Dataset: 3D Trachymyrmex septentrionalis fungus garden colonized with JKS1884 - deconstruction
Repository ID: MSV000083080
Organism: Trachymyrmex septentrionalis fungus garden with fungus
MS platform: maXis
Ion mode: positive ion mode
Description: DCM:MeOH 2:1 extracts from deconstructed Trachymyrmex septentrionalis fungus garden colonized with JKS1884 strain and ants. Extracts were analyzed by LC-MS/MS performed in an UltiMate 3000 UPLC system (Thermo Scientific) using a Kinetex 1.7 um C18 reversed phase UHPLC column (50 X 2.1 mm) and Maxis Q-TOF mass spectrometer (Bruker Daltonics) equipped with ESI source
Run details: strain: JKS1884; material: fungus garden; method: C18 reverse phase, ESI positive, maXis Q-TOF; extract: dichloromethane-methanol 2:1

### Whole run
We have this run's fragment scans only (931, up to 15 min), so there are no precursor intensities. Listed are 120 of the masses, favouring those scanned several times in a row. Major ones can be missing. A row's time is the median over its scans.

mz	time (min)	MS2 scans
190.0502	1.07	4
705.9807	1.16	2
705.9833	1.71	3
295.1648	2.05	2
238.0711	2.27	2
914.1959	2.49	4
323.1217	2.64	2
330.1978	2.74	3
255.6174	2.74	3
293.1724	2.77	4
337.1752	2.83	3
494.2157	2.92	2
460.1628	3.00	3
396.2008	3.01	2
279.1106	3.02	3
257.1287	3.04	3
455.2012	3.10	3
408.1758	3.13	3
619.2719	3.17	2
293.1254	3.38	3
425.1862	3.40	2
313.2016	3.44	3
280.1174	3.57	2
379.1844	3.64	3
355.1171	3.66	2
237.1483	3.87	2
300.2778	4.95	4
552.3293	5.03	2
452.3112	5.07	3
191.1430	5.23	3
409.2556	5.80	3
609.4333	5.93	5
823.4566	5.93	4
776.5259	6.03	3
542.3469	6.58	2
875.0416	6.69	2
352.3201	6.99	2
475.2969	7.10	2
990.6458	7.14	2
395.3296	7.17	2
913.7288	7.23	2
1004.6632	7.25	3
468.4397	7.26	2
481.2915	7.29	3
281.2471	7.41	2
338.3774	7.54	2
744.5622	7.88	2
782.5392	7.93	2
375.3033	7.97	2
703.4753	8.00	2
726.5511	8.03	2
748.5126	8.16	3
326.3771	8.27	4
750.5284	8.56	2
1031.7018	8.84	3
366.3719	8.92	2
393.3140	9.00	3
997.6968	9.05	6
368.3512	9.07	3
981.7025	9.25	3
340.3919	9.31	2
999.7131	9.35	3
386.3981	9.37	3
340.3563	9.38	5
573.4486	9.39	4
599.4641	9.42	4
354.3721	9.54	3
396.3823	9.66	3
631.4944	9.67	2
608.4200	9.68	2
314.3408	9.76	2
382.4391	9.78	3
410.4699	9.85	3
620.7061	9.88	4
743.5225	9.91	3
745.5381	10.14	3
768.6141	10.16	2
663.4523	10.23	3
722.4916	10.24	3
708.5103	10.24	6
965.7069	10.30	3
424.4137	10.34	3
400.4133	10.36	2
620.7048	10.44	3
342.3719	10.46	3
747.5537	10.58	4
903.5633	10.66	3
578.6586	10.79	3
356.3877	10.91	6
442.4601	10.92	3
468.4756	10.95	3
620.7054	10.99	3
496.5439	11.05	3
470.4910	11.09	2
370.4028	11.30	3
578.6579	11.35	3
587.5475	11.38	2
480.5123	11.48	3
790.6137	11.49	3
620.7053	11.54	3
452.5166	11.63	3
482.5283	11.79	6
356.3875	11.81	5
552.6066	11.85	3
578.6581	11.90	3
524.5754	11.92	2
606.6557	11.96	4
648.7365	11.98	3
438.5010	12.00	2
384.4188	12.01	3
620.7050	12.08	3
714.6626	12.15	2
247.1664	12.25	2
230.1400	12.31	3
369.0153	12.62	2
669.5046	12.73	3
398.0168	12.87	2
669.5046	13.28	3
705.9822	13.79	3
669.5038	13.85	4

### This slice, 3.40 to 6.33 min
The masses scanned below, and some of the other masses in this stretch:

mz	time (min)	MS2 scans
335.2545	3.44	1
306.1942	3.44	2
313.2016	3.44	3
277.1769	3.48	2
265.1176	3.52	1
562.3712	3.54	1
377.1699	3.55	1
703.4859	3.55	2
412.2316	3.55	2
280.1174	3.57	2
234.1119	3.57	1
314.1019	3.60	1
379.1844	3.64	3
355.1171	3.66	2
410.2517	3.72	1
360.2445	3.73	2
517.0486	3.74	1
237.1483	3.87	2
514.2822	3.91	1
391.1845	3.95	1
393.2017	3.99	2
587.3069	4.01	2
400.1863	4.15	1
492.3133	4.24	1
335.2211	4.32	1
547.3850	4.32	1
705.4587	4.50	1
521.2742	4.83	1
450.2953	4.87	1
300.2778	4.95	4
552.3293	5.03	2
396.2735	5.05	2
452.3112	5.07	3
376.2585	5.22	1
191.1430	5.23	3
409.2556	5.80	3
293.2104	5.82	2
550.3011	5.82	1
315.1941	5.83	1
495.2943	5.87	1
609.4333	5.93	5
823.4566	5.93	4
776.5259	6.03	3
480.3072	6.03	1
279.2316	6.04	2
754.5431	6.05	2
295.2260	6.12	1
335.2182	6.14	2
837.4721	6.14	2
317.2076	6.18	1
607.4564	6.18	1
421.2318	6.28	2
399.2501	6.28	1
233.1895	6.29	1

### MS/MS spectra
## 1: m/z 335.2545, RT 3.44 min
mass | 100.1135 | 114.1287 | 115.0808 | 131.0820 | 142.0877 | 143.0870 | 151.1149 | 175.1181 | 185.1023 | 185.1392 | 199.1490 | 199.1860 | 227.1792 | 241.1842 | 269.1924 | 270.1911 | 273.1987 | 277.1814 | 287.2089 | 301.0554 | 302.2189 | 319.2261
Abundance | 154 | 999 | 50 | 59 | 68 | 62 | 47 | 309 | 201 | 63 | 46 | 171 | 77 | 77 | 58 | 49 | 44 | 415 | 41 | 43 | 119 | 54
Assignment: By mass alone: 131.0820 C5H11N2O2+, 114.1287 C7H16N+. Formula: undetermined. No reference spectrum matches.

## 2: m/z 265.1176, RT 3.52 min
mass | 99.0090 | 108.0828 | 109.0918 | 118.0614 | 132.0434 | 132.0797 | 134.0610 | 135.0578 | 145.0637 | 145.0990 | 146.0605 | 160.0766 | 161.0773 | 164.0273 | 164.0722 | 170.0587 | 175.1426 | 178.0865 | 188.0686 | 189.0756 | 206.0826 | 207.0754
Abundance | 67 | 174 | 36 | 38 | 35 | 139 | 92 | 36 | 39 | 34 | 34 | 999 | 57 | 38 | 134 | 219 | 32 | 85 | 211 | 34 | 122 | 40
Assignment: C13H17N2O4+; most likely C13H16N2O4 as [M+H]+. No structure assigned. This scan alone may not settle the call. Confidence 0.78.
Ranked candidates for C13H16N2O4 [M+H]+:
  0.10 CNc1ccccc1C(=O)CC(NC(C)=O)C(=O)O (in silico)
  0.03 N-gamma-Acetyl-N-2-formyl-5-methoxykynurenamine, COc1ccc(NC=O)c(C(=O)CCNC(C)=O)c1
  0.87 other

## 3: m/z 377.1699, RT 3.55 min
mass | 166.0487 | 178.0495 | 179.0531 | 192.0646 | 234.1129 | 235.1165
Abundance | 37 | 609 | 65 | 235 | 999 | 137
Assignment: Peaks explained: 234.1129 C13H16NO3+, 178.0495 C9H8NO3+. C19H25N2O6+; most likely C19H24N2O6 as [M+H]+. No structure assigned. Confidence 0.84.
Ranked candidates for C19H24N2O6 [M+H]+:
  0.18 CC(C)CC(C(=O)N1CCCC1C(=O)O)N1Cc2c(O)cc(O)cc2C1=O (in silico)
  0.82 other

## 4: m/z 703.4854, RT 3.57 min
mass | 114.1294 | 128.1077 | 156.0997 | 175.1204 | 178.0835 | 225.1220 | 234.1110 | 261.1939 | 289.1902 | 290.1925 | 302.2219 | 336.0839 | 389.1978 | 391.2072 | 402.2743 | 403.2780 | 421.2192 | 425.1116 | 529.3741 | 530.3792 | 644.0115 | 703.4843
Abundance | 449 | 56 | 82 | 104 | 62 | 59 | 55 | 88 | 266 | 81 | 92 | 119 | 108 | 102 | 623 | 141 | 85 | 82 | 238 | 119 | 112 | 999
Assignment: Ion formula probably C36H63N8O6+. Confidence 0.61.
Ranked candidates for C36H62N8O6 [M+H]+:
  0.38 CCC(C)C(C(=O)NC(CCCN=C(N)N)C(=O)O)N(C)C(=O)C(CC(C)C)NC(=O)C(Cc1ccccc1)NC(=O)C(CC(C)C)N(C)C
  0.62 other

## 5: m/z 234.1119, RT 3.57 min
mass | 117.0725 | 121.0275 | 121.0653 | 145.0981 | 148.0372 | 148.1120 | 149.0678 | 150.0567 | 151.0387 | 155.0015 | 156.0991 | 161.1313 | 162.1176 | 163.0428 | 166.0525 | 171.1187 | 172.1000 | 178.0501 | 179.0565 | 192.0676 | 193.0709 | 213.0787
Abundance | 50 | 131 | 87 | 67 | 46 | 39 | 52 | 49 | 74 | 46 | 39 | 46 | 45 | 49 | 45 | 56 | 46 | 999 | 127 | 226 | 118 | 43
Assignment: Mass differences fit C4H8 to 178.0501. C13H16NO3+; most likely C13H15NO3 as [M+H]+. No structure assigned. Confidence 0.79.

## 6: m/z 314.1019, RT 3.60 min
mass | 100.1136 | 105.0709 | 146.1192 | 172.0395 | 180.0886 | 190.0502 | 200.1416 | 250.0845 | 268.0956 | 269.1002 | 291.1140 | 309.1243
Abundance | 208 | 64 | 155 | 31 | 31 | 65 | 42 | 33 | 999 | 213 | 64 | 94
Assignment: Ion formula probably C17H16NO5+. This scan alone may not settle the call.

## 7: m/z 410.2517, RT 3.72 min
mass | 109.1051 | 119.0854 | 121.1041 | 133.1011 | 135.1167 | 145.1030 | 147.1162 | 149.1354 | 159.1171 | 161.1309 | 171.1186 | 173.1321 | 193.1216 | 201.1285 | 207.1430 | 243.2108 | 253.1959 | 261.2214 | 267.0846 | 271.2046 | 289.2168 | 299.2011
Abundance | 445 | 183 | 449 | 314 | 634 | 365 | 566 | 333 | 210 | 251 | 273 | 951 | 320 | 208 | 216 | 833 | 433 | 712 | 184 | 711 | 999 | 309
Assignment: Assigned product ions: 289.2168 C19H29O2+, 261.2214 C18H29O+, 243.2108 C18H27+, 173.1321 C13H17+. Ion formula probably C22H36NO6+. Confidence 0.77.

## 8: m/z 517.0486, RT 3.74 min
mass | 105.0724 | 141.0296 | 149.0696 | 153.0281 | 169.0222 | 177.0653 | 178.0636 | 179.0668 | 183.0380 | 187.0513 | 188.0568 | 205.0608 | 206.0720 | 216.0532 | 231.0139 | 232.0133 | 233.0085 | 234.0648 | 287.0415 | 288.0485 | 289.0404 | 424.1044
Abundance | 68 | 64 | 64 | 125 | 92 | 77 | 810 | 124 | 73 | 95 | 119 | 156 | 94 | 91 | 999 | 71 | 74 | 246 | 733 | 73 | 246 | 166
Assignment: C20H22ClN2O8S2+; most likely C20H21ClN2O8S2 as [M+H]+. No structure assigned. Confidence 0.81. Likely class: Phenols.
Ranked candidates for C20H21ClN2O8S2 [M+H]+:
  0.41 COc1ccc(C2SSC34CC5(O)C(Cl)C=CC(O)C5ON3C(=O)C2NC4=O)c(O)c1OC
  0.07 COc1cc(C2SSC34CC5(O)C(Cl)C=CC(O)C5ON3C(=O)C2NC4=O)cc(O)c1OC
  0.06 COc1cc(OC)c(O)c(C2SSC34CC5(O)C(Cl)C=CC(O)C5ON3C(=O)C2NC4=O)c1
  0.46 other

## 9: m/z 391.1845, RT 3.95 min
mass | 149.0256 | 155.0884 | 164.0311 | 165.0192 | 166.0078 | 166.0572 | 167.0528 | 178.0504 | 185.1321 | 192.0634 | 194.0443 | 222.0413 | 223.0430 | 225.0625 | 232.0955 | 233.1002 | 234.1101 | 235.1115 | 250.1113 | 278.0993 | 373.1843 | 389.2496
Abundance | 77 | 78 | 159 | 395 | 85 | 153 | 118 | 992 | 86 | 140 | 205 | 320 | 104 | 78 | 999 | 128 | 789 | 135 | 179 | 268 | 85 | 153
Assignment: Ion formula probably C20H27N2O6+. Confidence 0.53.

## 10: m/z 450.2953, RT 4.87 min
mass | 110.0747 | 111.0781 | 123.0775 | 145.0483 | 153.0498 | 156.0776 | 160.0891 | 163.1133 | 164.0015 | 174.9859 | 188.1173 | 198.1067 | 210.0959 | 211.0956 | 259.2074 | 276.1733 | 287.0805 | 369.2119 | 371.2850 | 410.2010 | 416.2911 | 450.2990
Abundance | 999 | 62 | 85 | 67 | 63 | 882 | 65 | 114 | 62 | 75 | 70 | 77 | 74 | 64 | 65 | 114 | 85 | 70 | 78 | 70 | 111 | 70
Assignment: Fragment formulas: 259.2074 C18H27O+, 156.0776 C6H10N3O2+, 123.0775 C3H11N2O3+. C24H40N3O5+; most likely C24H39N3O5 as [M+H]+. No structure assigned.

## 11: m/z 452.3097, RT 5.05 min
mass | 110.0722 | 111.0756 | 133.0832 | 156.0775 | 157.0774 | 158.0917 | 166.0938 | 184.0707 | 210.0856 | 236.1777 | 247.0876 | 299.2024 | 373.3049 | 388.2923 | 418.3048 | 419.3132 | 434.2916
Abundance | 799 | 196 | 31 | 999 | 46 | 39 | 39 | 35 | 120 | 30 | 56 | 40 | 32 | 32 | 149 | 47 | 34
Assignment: Assigned product ions: 156.0775 C6H10N3O2+, 110.0722 C5H8N3+. Ion formula probably C24H42N3O5+. Confidence 0.64.
Ranked candidates for C24H41N3O5 [M+H]+:
  0.11 O=C(O)CCCCCCCCCCCCCCCCC(=O)NC(Cc1cnc[nH]1)C(=O)O (in silico)
  0.89 other

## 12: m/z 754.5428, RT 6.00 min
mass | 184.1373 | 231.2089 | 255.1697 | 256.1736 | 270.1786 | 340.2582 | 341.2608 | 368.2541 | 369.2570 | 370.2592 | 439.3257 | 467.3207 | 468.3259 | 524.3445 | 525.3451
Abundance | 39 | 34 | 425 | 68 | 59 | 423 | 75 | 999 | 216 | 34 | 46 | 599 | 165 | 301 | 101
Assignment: [M+H]+ of C38H71N7O8; a weak lead is Hypocrin NPDG C, CCCCCCCC(=O)NC(C)(C)C(=O)NCC(=O)NC(CC(C)C)C(=O)NC(C)(C)C(=O)NCC(=O)NC(C(=O)NC(CO)CC(C)C)C(C)CC or something close to it. Confidence 0.52.

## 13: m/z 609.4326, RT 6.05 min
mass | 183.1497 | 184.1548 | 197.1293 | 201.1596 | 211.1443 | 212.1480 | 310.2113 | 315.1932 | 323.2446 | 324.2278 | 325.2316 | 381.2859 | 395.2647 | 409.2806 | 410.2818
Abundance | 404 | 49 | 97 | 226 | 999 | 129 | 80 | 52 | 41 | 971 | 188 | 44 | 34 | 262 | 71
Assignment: C31H57N6O6+; most likely C31H56N6O6 as [M+H]+. No structure assigned. Confidence 0.82.
Ranked candidates for C31H56N6O6 [M+H]+:
  0.13 CCC(C)C(NC(=O)C1CCCN1)C(=O)NC(CC(C)C)C(=O)NC(C)(C)C(=O)N1CCCC1C(=O)NC(CO)C(C)C
  0.87 other

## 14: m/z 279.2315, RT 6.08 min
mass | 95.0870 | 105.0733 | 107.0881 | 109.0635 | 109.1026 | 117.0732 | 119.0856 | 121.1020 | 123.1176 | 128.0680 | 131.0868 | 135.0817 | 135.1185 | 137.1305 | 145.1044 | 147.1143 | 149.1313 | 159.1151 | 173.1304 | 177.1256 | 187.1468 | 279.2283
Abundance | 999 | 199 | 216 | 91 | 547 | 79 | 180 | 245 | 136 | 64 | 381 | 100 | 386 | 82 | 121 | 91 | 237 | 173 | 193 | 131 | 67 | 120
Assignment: The ion is C18H31O2+. This scan alone may not settle the call.

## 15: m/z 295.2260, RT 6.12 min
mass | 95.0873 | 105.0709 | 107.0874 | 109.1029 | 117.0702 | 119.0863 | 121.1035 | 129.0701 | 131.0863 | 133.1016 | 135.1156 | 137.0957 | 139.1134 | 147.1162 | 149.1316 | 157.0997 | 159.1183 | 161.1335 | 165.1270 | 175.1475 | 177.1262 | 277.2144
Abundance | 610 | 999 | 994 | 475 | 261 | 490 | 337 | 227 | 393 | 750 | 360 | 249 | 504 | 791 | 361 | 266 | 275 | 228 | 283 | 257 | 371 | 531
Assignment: The ion is C18H31O3+. This scan alone may not settle the call.

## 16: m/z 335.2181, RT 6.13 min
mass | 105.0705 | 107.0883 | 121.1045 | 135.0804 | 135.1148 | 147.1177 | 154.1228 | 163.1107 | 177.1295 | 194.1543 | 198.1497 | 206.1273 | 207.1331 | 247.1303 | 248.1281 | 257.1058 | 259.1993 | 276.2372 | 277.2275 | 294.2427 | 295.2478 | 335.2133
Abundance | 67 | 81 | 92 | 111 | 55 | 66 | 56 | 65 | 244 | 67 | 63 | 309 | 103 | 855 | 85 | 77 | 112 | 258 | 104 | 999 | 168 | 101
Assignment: Assigned ions: 247.1303 C13H20NaO3+, 135.0804 C9H11O+, 105.0705 C8H9+. The ion is C18H32NaO4+. May be an in-source fragment. Much of the strong signal is not assigned to this ion.

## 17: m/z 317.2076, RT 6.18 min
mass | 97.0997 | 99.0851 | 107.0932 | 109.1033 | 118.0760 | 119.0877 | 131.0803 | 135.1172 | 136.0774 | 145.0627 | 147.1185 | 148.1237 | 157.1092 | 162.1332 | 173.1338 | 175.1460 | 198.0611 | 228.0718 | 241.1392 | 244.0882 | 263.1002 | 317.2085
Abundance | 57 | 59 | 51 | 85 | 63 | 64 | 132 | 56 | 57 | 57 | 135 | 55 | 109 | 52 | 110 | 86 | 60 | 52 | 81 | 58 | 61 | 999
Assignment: Ion formula probably C18H30NaO3+. This scan alone may not settle the call.

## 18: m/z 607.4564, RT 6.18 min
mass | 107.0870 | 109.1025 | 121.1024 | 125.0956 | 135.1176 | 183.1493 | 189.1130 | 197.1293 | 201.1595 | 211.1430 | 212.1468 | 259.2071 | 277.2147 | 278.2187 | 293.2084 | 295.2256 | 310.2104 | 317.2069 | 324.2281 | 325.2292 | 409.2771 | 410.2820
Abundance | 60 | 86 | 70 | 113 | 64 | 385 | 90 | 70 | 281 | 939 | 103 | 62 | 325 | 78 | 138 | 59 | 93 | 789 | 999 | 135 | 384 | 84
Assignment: Ion formula probably C36H63O7+. This ion alone may not settle the call. Much of the strong signal is not assigned to this ion.

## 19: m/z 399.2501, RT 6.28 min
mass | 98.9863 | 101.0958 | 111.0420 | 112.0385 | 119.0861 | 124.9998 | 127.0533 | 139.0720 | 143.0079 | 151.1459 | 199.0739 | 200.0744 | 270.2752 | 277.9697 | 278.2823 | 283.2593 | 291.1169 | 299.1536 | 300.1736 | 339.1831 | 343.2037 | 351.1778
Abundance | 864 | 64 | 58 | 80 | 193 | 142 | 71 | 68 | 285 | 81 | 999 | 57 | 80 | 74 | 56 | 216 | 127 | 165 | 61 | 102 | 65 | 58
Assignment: [M+H]+ of C18H39O7P; best candidate, uncertain: Tri(butoxyethyl)phosphate, CCCCOCCOP(=O)(OCCOCCCC)OCCOCCCC. Much of the strong signal is not assigned to this ion.

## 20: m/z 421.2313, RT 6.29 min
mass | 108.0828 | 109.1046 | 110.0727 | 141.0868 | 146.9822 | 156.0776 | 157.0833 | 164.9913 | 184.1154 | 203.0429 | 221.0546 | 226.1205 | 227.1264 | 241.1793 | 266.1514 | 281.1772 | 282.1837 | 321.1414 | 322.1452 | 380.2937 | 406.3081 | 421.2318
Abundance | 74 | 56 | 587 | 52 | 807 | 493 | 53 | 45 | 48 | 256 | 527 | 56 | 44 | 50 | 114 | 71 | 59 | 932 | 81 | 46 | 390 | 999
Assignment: Elutes with scan 19, and together they fit one molecule, C18H39O7P, as [M+H]+ there and [M+Na]+ here. So this ion is probably C18H39NaO7P+.

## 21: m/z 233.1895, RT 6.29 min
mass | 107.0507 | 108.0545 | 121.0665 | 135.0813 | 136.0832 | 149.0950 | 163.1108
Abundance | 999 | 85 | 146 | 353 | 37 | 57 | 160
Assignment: Ion formula probably C16H25O+. This scan alone may not settle the call. Much of the strong signal is not assigned to this ion.

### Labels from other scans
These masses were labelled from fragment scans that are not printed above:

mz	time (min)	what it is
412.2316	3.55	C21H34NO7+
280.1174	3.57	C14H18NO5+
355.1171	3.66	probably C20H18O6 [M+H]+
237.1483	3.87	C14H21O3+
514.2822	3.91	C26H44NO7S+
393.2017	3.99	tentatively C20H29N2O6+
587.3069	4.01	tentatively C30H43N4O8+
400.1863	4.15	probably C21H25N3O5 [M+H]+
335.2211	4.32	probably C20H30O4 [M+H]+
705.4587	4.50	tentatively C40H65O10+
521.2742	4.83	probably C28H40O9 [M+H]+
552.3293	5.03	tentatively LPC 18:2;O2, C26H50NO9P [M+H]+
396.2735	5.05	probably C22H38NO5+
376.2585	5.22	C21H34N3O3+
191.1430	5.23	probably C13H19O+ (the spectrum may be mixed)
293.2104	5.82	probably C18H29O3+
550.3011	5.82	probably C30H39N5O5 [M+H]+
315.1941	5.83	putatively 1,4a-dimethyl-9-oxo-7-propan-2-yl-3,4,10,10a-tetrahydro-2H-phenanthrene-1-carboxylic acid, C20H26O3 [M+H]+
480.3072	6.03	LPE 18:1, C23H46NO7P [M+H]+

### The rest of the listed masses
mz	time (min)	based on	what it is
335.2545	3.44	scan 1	not assigned
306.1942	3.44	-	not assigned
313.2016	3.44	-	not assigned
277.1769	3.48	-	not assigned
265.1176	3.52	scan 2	probably C13H16N2O4 [M+H]+
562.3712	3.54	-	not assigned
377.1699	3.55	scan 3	probably C19H24N2O6 [M+H]+
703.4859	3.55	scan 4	tentatively C36H63N8O6+
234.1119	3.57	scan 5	probably C13H15NO3 [M+H]+
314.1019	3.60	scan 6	tentatively C17H16NO5+
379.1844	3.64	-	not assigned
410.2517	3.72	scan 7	tentatively C22H36NO6+
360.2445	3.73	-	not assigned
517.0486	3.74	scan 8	probably C20H21ClN2O8S2 [M+H]+
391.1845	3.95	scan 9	tentatively C20H27N2O6+
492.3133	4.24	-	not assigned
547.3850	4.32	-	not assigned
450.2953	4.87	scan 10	probably C24H39N3O5 [M+H]+
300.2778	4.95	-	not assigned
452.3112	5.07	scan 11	tentatively C24H42N3O5+
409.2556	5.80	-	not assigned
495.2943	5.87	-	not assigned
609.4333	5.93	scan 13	probably C31H56N6O6 [M+H]+
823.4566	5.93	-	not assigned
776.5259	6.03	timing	probably [M+Na]+ of the molecule that gives 754.5431 (tentatively Hypocrin NPDG C or an isomer)
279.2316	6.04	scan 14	probably C18H31O2+
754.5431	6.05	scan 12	tentatively Hypocrin NPDG C or an isomer, C38H71N7O8 [M+H]+
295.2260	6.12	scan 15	probably C18H31O3+
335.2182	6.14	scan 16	probably C18H32NaO4+ (the spectrum may be mixed)
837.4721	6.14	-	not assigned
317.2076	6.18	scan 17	tentatively C18H30NaO3+
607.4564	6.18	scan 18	tentatively C36H63O7+ (the spectrum may be mixed)
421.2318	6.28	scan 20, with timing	probably [M+Na]+ of the molecule that gives 399.2501 (tentatively Tri(butoxyethyl)phosphate), usually a lab contaminant
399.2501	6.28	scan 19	tentatively Tri(butoxyethyl)phosphate, C18H39O7P [M+H]+ (the spectrum may be mixed), usually a lab contaminant
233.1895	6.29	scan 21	tentatively C16H25O+ (the spectrum may be mixed)

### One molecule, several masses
- At 6.05 min, 2 masses probably come from one molecule, tentatively Hypocrin NPDG C or an isomer (C38H71N7O8): 754.5431 [M+H]+ and 776.5259 [M+Na]+.
- At 6.28 min, 2 masses probably come from one molecule, tentatively Tri(butoxyethyl)phosphate (C18H39O7P), usually a lab contaminant: 399.2501 [M+H]+ and 421.2318 [M+Na]+.